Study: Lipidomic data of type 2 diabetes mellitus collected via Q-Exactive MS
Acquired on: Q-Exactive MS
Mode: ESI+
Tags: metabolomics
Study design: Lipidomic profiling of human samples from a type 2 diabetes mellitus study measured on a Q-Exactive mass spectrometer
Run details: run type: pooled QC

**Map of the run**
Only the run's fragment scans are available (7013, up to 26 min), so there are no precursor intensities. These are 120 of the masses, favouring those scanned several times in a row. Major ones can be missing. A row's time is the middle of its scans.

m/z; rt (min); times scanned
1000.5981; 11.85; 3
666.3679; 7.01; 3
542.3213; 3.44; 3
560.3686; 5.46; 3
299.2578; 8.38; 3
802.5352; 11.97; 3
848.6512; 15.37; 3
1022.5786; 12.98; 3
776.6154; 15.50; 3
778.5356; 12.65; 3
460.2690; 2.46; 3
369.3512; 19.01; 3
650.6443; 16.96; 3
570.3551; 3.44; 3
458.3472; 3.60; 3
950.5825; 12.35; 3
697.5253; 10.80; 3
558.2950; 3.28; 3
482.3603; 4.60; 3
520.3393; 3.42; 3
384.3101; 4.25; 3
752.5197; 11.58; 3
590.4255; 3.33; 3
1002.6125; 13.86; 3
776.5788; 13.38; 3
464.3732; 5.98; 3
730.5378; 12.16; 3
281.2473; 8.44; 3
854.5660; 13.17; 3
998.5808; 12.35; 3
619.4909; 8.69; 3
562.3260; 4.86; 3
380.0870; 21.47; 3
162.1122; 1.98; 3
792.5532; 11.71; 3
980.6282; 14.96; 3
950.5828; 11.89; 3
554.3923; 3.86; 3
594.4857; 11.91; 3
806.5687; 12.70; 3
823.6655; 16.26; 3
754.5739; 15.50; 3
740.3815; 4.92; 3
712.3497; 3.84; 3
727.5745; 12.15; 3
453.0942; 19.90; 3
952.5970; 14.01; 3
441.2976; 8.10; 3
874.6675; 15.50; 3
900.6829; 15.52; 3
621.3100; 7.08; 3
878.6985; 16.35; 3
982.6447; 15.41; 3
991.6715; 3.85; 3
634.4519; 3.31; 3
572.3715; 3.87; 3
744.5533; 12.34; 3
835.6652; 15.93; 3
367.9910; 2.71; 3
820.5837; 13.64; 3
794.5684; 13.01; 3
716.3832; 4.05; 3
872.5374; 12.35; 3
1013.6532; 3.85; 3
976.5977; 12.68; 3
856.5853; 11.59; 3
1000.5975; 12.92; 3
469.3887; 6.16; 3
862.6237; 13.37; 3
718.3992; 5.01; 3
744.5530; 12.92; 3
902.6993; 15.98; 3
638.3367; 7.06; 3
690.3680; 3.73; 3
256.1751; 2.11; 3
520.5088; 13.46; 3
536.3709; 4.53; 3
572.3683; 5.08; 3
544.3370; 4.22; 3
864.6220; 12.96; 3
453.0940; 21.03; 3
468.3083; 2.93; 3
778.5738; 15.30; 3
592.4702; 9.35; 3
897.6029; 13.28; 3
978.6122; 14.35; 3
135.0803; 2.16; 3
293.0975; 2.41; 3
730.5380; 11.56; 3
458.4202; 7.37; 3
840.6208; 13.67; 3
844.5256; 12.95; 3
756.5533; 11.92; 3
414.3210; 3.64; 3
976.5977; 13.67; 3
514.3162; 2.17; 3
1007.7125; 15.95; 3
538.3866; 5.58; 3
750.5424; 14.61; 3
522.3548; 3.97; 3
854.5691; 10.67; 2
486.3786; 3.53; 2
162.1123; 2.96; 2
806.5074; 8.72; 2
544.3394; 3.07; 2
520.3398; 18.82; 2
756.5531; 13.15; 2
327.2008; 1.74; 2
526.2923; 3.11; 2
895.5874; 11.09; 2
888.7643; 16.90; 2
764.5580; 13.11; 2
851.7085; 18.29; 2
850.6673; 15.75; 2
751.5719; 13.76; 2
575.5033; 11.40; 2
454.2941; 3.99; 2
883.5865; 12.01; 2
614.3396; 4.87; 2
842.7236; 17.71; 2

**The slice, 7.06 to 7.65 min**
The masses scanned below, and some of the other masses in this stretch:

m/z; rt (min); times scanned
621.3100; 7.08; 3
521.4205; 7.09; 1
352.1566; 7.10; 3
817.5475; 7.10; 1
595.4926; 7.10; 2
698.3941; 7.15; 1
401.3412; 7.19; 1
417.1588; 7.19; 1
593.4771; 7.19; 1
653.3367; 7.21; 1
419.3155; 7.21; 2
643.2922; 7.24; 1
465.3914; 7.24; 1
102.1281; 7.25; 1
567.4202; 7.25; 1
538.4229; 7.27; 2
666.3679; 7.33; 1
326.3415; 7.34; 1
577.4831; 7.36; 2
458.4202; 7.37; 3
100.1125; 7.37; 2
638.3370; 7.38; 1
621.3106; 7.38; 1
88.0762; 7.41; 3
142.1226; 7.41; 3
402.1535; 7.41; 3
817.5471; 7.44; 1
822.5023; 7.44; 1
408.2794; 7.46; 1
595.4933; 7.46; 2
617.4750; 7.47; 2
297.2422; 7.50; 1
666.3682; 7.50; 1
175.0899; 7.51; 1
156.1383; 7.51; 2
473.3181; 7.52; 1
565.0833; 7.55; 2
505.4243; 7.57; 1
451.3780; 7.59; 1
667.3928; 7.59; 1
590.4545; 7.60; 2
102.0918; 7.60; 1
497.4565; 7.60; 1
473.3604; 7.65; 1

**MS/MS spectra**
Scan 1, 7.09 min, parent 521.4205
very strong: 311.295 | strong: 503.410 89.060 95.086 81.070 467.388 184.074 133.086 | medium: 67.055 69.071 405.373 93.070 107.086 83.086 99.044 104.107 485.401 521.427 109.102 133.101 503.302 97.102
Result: Neutral losses: 2 H2O to 485.401. Fragments with one fitting formula: 133.086 C6H13O3+, 109.102 C8H13+, 107.086 C8H11+, 104.107 C5H14NO+, 99.044 C5H7O2+, 97.102 C7H13+, 95.086 C7H11+, 93.070 C7H9+, 89.060 C4H9O2+, 83.086 C6H11+, 81.070 C6H9+, 69.071 C5H9+, 67.055 C5H7+. No formula scored well. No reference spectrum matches.

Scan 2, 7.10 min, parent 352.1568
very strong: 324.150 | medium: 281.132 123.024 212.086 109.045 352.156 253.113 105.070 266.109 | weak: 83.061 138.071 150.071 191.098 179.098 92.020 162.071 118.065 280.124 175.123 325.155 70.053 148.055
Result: Fragments with one fitting formula: 118.065 C8H8N+, 105.070 C8H9+, 83.061 C4H7N2+. No formula scored well. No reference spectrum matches.

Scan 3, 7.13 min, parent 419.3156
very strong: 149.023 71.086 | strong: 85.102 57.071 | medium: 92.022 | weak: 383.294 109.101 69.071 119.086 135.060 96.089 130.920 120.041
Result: Likely formula C26H42O4 ([M+H]+, ion C26H43O4+). Likely class: Benzene and substituted derivatives.
Assigned peaks:
57.071 C4H9+
69.071 C5H9+
71.086 C5H11+
85.102 C6H13+
109.101 C8H13+
119.086 C9H11+
149.023 C8H5O3+

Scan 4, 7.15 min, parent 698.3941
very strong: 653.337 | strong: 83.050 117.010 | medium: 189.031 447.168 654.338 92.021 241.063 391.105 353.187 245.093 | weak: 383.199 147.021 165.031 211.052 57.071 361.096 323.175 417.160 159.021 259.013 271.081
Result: Neutral losses: C2H7N to 653.337. Fragments with one fitting formula: 83.050 C5H7O+. No formula scored well. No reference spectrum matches.

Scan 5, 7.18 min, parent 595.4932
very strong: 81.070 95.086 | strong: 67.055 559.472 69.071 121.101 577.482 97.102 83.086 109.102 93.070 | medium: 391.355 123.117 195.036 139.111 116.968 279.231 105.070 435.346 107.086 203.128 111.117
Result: Likely formula C36H66O6 ([M+H]+, ion C36H67O6+).
Assigned peaks:
67.055 C5H7+
69.071 C5H9+
81.070 C6H9+
83.086 C6H11+
93.070 C7H9+
95.086 C7H11+
97.102 C7H13+
105.070 C8H9+
107.086 C8H11+
109.102 C8H13+
111.117 C8H15+
121.101 C9H13+
123.117 C9H15+
139.111 C9H15O+
203.128 C10H19O4+
559.472 C36H63O4+ loss of 2 H2O

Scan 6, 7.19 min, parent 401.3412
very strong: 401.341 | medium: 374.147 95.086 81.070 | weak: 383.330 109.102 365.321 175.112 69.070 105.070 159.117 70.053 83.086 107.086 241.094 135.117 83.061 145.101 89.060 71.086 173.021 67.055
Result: Likely formula C27H44O2 ([M+H]+, ion C27H45O2+). Likely class: Steroids and steroid derivatives.
Assigned peaks:
67.055 C5H7+
69.070 C5H9+
71.086 C5H11+
81.070 C6H9+
83.086 C6H11+
95.086 C7H11+
105.070 C8H9+
107.086 C8H11+
109.102 C8H13+
135.117 C10H15+
159.117 C12H15+
175.112 C12H15O+
365.321 C27H41+ loss of 2 H2O
401.341 C27H45O2+ (precursor)
Structure candidates for C27H44O2 [M+H]+, most likely first:
7-alpha-hydroxy-4-cholesten-3-one, CC(C)CCCC(C)C1CCC2C3C(O)CC4=CC(=O)CCC4(C)C3CCC12C 0.23
CC(C)CCCC(C)C1CCC2C3CCC4=CC(=O)CC(O)C4(C)C3CCC12C 0.05
cholesta-5,7-dien-3beta,4beta-diol, CC(C)CCCC(C)C1CCC2C3=CC=C4C(O)C(O)CCC4(C)C3CCC21C 0.05
CC(C)CCCC(C)C1CCC2C3CCC4(O)C=CC(=O)CC4(C)C3CCC12C 0.04
other 0.63

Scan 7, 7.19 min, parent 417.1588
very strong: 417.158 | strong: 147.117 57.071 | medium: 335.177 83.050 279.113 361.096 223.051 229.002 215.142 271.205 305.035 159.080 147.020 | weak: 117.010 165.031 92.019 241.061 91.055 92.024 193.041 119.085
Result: Tentatively CC(C)(C)c1ccc(OP2OCC3(COP(O)OC3)CO2)c(C(C)(C)C)c1 or a related isomer (C19H30O6P2, [M+H]+).
Assigned peaks:
57.071 C4H9+
83.050 C5H7O+
91.055 C7H7+
119.085 C9H11+
147.020 C5H8O3P+
147.117 C11H15+
159.080 C11H11O+
223.051 C4H17O6P2+
279.113 C8H25O6P2+
305.035 C11H15O6P2+
335.177 C19H28O3P+ loss of H3O3P
417.158 C19H31O6P2+ (precursor)
Structure candidates for C19H30O6P2 [M+H]+, most likely first:
CC(C)(C)c1ccc(OP2OCC3(COP(O)OC3)CO2)c(C(C)(C)C)c1 0.39
other 0.61

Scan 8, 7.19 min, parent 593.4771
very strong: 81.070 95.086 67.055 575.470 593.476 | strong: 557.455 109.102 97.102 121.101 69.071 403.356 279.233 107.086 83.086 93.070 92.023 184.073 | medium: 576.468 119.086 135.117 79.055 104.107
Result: Fragments with one fitting formula: 121.101 C9H13+, 119.086 C9H11+, 109.102 C8H13+, 107.086 C8H11+, 104.107 C5H14NO+, 97.102 C7H13+, 95.086 C7H11+, 93.070 C7H9+, 83.086 C6H11+, 81.070 C6H9+, 79.055 C6H7+. No formula scored well. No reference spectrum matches.

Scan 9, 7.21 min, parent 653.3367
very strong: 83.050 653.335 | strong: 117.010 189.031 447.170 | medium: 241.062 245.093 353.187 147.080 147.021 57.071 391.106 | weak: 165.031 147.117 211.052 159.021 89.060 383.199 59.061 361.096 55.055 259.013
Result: Fragments with one fitting formula: 147.117 C11H15+, 89.060 C4H9O2+, 83.050 C5H7O+. No formula scored well. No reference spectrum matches.

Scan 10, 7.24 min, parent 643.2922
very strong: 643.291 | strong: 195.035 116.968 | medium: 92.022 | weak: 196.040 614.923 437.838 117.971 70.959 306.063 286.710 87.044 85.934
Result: Ion formula C33H50NaO7P2+; adduct and structure open. This ion alone may not settle the call.

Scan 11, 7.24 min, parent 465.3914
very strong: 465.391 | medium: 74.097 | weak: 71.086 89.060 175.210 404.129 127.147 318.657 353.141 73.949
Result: Fragments with one fitting formula: 89.060 C4H9O2+, 74.097 C4H12N+, 71.086 C5H11+. No formula scored well. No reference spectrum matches.

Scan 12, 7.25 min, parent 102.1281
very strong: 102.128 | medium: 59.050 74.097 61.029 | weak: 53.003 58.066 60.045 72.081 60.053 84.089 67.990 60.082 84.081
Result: Ion formula probably C6H16N+.

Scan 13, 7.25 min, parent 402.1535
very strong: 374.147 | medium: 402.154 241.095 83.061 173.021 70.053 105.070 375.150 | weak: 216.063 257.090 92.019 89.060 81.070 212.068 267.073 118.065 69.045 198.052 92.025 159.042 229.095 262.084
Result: Fragments with one fitting formula: 105.070 C8H9+, 89.060 C4H9O2+, 83.061 C4H7N2+, 81.070 C6H9+. No formula scored well. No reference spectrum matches.

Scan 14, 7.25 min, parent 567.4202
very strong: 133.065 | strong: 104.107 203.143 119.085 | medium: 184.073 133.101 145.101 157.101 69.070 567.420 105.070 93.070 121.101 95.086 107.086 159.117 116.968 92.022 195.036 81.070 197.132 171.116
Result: Fragments with one fitting formula: 133.101 C10H13+, 133.065 C9H9O+, 121.101 C9H13+, 119.085 C9H11+, 107.086 C8H11+, 105.070 C8H9+, 104.107 C5H14NO+, 95.086 C7H11+, 93.070 C7H9+, 81.070 C6H9+, 69.070 C5H9+. No formula scored well. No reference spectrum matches.

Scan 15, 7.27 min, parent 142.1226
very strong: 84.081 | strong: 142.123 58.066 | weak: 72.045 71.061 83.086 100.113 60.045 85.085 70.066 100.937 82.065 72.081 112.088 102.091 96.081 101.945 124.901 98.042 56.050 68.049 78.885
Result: Likely formula C8H15NO ([M+H]+, ion C8H16NO+).
Assigned peaks:
58.066 C3H8N+ loss of C5H8O
60.045 C2H6NO+ loss of C6H10
72.045 C3H6NO+ loss of C5H10
83.086 C6H11+ loss of C2H5NO
84.081 C5H10N+ loss of C3H6O
100.113 C6H14N+ loss of C2H2O
142.123 C8H16NO+ (precursor)

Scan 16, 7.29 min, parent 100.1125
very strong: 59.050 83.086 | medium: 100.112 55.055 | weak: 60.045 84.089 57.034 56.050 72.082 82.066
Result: Neutral losses: NH3 to 83.086, C2H7N to 55.055. Fragments with one fitting formula: 83.086 C6H11+. No formula scored well. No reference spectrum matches.

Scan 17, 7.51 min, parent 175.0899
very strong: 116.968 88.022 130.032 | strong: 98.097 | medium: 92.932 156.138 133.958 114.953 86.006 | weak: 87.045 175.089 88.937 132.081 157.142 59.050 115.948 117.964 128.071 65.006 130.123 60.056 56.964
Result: Likely formula C7H14N2OS ([M+H]+, ion C7H15N2OS+).
Assigned peaks:
86.006 C3H4NS+ loss of C4H11NO
88.022 C3H6NS+ loss of C4H9NO
98.097 C6H12N+ loss of CH3NOS
130.032 C5H8NOS+ loss of C2H7N
175.089 C7H15N2OS+ (precursor)
Structure candidates for C7H14N2OS [M+H]+, most likely first:
N,N-dimethylmorpholine-4-carbothioamide, CN(C)C(=S)N1CCOCC1 0.29
other 0.71

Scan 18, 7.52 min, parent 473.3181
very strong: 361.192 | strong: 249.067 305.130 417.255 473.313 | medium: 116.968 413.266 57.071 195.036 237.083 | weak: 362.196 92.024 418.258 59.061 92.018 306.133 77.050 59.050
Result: Likely formula C29H45O3P ([M+H]+, ion C29H46O3P+).

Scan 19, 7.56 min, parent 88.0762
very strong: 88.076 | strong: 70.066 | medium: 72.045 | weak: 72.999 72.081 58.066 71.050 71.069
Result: Likely formula C4H9NO ([M+H]+, ion C4H10NO+).
Assigned peaks:
58.066 C3H8N+ loss of CH2O
70.066 C4H8N+ loss of H2O
72.045 C3H6NO+ loss of CH4
88.076 C4H10NO+ (precursor)

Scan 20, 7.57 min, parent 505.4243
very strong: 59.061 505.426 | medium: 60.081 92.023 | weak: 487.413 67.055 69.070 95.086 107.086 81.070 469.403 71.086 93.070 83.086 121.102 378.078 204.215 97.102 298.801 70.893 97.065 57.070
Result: Ion formula probably C32H57O4+. This spectrum alone may not be enough to confirm it. Much of the strong signal is not assigned to this ion.

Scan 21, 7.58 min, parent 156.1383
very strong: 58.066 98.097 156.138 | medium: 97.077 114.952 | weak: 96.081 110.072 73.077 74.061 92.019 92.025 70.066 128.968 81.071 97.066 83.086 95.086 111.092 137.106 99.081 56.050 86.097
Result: [M+H]+ of C9H17NO; best candidate, uncertain: Triacetonamine, CC1(C)CC(=O)CC(C)(C)N1.
Assigned peaks:
58.066 C3H8N+ loss of C6H10O
74.061 C3H8NO+ loss of C6H10
96.081 C6H10N+ loss of C3H8O
98.097 C6H12N+ loss of C3H6O
156.138 C9H18NO+ (precursor)
Structure candidates for C9H17NO [M+H]+, most likely first:
Triacetonamine, CC1(C)CC(=O)CC(C)(C)N1 0.65
other 0.35

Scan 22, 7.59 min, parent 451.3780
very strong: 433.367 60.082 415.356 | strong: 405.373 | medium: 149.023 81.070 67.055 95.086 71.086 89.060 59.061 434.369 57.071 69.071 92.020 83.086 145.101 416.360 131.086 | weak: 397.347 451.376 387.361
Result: Ion formula probably C28H51O4+.

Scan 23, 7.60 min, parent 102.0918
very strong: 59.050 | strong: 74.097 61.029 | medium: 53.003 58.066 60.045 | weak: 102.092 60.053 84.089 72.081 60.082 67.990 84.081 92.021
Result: Ion formula probably C5H12NO+.
Assigned peaks:
58.066 C3H8N+ loss of C2H4O
59.050 C3H7O+ loss of C2H5N
60.045 C2H6NO+ loss of C3H6
60.082 C3H10N+ loss of C2H2O
72.081 C4H10N+ loss of CH2O
74.097 C4H12N+ loss of CO
102.092 C5H12NO+ (precursor)

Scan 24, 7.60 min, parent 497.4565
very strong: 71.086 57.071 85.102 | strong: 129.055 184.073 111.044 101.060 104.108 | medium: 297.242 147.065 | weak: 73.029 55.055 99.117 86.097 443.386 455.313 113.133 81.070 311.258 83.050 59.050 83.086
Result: Fragments with one fitting formula: 129.055 C6H9O3+, 111.044 C6H7O2+, 104.108 C5H14NO+, 101.060 C5H9O2+, 99.117 C7H15+, 86.097 C5H12N+, 85.102 C6H13+, 81.070 C6H9+, 73.029 C3H5O2+, 71.086 C5H11+, 55.055 C4H7+. No formula scored well. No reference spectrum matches.

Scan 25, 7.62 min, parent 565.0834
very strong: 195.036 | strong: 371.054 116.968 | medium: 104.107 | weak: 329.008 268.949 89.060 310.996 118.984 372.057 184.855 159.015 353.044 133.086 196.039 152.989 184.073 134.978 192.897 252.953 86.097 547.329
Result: Fragments with one fitting formula: 104.107 C5H14NO+, 89.060 C4H9O2+. No formula scored well. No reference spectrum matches.

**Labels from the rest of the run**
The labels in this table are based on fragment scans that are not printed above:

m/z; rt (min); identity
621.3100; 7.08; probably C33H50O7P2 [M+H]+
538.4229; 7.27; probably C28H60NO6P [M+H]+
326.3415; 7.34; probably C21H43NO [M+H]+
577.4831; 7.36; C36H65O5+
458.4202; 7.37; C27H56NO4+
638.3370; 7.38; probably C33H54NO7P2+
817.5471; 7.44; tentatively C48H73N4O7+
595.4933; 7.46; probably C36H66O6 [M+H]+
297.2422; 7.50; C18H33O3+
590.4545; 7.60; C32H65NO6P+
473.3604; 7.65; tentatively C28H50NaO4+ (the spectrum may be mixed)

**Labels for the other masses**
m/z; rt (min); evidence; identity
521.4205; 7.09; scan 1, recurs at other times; unknown (perhaps background, or a peak's tail)
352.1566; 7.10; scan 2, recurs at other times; unknown (perhaps background, or a peak's tail)
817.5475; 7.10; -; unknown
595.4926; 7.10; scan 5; probably C36H66O6 [M+H]+
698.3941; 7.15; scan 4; unknown
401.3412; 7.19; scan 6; probably C27H44O2 [M+H]+
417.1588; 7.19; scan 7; tentatively CC(C)(C)c1ccc(OP2OCC3(COP(O)OC3)CO2)c(C(C)(C)C)c1 or an isomer, C19H30O6P2 [M+H]+, usually a lab contaminant
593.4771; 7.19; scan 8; unknown
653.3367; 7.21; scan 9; unknown
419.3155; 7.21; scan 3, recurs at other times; probably C26H42O4 [M+H]+ (perhaps background, or a peak's tail)
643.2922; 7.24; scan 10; probably C33H50NaO7P2+
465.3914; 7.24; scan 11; unknown
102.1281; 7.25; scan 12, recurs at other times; tentatively C6H16N+ (perhaps background, or a peak's tail)
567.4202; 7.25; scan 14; unknown
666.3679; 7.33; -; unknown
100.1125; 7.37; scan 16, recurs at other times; unknown (perhaps background, or a peak's tail)
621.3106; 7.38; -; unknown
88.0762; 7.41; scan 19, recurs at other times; probably C4H9NO [M+H]+ (perhaps background, or a peak's tail)
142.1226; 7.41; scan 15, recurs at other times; probably C8H15NO [M+H]+ (perhaps background, or a peak's tail)
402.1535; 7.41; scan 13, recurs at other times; unknown (perhaps background, or a peak's tail)
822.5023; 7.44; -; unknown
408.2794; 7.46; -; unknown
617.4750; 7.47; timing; probably [M+Na]+ of the molecule that gives 595.4933 (C36H66O6)
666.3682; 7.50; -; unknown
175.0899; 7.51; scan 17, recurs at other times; probably C7H14N2OS [M+H]+ (perhaps background, or a peak's tail)
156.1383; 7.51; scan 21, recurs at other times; tentatively Triacetonamine, C9H17NO [M+H]+, usually a lab contaminant (perhaps background, or a peak's tail)
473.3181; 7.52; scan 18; probably C29H45O3P [M+H]+
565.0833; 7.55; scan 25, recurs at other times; unknown (perhaps background, or a peak's tail)
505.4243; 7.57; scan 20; tentatively C32H57O4+ (the spectrum may be mixed)
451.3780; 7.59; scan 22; tentatively C28H51O4+
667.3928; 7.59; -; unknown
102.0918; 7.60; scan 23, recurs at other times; tentatively C5H12NO+ (perhaps background, or a peak's tail)
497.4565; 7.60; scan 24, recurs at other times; unknown (perhaps background, or a peak's tail)

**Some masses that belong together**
- At 7.46 min, 2 masses probably come from one molecule, C36H66O6: 595.4933 [M+H]+ and 617.4750 [M+Na]+.